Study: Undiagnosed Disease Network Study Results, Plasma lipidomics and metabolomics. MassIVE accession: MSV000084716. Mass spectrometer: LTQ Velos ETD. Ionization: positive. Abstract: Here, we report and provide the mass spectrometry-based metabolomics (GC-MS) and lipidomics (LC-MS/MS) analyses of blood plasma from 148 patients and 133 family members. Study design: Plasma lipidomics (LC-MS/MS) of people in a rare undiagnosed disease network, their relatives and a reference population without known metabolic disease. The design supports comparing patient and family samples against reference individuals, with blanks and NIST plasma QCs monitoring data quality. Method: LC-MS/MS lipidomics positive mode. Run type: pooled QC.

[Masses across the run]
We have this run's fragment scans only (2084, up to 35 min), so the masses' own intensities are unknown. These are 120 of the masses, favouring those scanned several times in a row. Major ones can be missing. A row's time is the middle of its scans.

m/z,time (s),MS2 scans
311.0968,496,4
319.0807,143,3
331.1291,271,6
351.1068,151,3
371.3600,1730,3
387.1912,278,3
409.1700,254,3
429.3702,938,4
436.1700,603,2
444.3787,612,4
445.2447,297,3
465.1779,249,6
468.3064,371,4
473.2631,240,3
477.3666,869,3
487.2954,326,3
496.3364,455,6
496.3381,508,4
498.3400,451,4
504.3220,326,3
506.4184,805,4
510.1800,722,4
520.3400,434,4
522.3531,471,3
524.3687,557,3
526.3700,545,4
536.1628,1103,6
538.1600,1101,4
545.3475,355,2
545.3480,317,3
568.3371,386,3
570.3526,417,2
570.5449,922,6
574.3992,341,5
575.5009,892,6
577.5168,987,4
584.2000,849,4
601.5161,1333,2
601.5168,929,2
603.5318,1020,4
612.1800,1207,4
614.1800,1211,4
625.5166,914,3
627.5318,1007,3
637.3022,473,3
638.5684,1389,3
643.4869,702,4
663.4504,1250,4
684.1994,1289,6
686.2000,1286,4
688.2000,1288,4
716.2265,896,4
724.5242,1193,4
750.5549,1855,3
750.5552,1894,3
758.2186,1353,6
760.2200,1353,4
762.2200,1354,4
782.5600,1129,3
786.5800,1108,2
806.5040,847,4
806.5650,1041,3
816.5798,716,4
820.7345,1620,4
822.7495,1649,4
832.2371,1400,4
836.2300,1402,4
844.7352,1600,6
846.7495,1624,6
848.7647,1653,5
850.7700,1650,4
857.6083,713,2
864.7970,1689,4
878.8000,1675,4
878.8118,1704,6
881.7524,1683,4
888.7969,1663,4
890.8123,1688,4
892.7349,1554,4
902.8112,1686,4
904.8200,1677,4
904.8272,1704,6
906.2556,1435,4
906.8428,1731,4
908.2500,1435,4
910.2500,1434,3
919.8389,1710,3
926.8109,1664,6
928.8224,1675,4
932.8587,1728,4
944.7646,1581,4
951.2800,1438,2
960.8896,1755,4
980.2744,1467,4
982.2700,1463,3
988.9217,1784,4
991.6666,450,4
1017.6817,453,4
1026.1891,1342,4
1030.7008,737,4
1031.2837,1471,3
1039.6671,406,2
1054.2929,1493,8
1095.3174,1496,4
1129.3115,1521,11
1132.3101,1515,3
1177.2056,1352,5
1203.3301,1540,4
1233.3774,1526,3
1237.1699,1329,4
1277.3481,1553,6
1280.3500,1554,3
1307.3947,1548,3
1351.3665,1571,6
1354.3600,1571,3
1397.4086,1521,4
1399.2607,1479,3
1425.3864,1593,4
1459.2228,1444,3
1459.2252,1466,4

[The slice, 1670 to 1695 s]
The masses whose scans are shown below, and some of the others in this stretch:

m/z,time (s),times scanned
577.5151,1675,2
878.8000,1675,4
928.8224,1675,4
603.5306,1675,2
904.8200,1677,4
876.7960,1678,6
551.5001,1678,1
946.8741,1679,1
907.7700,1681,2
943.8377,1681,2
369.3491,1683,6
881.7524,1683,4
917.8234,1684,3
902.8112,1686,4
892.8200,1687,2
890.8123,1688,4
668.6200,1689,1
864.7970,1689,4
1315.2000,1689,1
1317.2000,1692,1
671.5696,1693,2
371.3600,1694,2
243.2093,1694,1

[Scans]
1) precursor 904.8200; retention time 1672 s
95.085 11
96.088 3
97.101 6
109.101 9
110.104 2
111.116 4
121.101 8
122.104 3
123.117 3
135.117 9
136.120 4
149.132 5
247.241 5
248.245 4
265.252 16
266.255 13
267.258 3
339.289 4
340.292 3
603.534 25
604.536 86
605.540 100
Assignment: Composition C57H108NO6+; not identified further. What was isolated is the M+2 isotope of that ion.

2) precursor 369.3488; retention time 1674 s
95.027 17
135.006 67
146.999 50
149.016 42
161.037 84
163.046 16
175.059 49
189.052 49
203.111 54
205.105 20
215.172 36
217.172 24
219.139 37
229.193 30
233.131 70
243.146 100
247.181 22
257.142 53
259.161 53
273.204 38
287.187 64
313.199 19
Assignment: Composition C27H45+; not identified further. This scan alone may not settle the call. Some main peaks are unassigned, so the spectrum may be mixed.

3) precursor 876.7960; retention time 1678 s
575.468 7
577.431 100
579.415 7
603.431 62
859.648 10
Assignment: Composition C55H106NO6+; not identified further. This scan alone may not settle the call. Some main peaks are unassigned, so the spectrum may be mixed.

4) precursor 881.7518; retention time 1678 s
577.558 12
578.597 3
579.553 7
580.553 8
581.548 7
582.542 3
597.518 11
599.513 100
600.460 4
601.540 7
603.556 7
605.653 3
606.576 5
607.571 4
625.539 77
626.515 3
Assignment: Composition C55H102NaO6+; not identified further. This scan alone may not settle the call.

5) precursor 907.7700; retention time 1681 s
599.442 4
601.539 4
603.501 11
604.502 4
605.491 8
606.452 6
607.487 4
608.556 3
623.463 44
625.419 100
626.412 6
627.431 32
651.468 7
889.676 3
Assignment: Ion formula probably C57H104NaO6+. Another ion of the same compound would help confirm this.

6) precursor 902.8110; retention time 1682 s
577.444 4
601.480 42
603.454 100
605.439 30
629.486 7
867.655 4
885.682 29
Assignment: Ion formula probably C57H108NO6+. Some main peaks are unassigned, so the spectrum may be mixed.

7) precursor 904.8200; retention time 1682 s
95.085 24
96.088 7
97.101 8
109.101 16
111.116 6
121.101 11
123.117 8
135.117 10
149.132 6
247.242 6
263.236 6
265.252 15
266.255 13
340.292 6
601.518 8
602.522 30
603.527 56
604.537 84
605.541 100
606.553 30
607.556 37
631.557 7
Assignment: Composition C57H108NO6+; not identified further. What was isolated is the M+2 isotope of that ion.

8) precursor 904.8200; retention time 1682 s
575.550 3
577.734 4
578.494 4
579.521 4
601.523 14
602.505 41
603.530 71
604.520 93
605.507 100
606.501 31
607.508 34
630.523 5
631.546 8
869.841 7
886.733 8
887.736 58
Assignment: Ion formula probably C57H108NO6+. What was isolated is the M+2 isotope of that ion.

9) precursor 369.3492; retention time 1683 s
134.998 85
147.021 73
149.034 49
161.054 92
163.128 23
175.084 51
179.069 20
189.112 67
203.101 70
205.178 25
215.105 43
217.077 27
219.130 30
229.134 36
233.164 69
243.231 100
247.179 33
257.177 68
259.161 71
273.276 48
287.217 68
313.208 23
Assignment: Composition C27H45+; not identified further. This scan alone may not settle the call. Some main peaks are unassigned, so the spectrum may be mixed.

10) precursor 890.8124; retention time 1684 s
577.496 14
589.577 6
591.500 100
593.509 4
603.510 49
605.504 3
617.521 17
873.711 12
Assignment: Ion formula probably C56H108NO6+.
Peak assignments:
591.500: C37H67O5+
593.509: C37H69O5+

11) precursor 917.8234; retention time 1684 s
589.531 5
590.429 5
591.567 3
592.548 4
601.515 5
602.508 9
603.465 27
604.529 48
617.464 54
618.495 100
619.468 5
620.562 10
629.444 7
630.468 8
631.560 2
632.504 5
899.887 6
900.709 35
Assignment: Ion formula probably C57H109N2O6+. Another ion of the same compound would help confirm this.
Peak assignments:
589.531: C37H69N2O3+
604.529: C38H70NO4+
618.495: C37H66N2O5+•
620.562: C39H74NO4+

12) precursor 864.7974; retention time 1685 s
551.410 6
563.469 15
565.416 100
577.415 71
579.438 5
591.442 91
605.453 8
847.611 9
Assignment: Ion formula probably C54H106NO6+. Some main peaks are unassigned, so the spectrum may be mixed.

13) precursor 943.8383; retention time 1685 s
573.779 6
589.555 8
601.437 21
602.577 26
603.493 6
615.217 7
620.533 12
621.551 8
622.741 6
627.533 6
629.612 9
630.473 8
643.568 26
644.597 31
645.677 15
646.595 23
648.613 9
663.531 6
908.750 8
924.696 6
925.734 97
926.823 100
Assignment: Ion formula probably C59H111N2O6+. Another ion of the same compound would help confirm this.

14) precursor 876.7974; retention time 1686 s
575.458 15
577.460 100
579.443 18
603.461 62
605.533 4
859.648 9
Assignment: Composition C55H106NO6+; not identified further. This scan alone may not settle the call. Some main peaks are unassigned, so the spectrum may be mixed.

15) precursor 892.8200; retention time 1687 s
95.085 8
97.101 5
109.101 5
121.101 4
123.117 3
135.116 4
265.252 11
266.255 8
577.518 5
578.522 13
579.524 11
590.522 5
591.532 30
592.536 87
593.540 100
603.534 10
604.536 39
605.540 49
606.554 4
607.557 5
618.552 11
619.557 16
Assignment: Composition C56H108NO6+; not identified further. What was isolated is the M+2 isotope of that ion.

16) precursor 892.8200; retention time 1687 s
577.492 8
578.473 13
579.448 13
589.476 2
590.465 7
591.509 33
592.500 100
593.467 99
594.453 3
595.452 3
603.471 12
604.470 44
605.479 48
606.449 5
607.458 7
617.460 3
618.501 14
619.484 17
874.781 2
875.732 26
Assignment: Ion formula probably C56H108NO6+. What was isolated is the M+2 isotope of that ion.

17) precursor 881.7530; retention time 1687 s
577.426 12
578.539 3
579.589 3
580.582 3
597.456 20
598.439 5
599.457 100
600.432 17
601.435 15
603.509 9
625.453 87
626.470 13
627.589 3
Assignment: Composition C55H102NaO6+; not identified further. This scan alone may not settle the call.

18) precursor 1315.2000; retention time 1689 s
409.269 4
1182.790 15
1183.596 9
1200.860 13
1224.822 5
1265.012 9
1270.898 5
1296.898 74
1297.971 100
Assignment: Composition C90H156NO4+; not identified further. Another ion of the same compound would help confirm this.

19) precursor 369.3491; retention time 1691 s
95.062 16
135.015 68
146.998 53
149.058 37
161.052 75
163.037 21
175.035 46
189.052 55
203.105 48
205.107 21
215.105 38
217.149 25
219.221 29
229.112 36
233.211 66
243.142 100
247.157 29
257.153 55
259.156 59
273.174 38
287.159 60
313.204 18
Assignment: Composition C27H45+; not identified further. This scan alone may not settle the call. Some main peaks are unassigned, so the spectrum may be mixed.

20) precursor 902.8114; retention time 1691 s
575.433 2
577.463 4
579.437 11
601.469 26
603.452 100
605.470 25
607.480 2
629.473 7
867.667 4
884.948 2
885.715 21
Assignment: Ion formula probably C57H108NO6+. This scan alone may not settle the call. Some main peaks are unassigned, so the spectrum may be mixed.

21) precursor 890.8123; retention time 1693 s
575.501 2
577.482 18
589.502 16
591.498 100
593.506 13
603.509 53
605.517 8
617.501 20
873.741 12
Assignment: C56H108NO6+; most likely C56H104O6 as [M+NH4]+. No structure assigned. Likely class: Glycerolipids. This scan alone may not settle the call.
Peak assignments:
577.482: C36H65O5+
589.502: C37H67NO4+•
591.498: C37H67O5+

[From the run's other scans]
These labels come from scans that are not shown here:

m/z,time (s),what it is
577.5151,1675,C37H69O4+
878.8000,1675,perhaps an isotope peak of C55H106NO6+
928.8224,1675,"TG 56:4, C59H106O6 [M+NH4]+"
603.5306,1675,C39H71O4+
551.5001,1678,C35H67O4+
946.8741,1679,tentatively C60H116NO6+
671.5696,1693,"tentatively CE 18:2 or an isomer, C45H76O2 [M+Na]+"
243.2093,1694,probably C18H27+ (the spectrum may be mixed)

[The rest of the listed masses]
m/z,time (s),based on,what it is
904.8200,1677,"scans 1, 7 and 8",perhaps an isotope peak of C57H108NO6+
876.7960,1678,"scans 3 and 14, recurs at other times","probably C55H106NO6+ (the spectrum may be mixed) (perhaps background, or a peak's tail)"
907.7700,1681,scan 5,tentatively C57H104NaO6+
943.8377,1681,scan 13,tentatively C59H111N2O6+
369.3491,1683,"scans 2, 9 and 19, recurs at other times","probably C27H45+ (the spectrum may be mixed) (perhaps background, or a peak's tail)"
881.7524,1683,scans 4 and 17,probably C55H102NaO6+
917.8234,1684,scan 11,tentatively C57H109N2O6+
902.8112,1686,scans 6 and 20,tentatively C57H108NO6+ (the spectrum may be mixed)
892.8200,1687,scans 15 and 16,perhaps an isotope peak of C56H108NO6+
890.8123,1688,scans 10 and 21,probably C56H104O6 [M+NH4]+
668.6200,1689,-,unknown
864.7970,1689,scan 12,tentatively C54H106NO6+ (the spectrum may be mixed)
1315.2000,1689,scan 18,probably C90H156NO4+
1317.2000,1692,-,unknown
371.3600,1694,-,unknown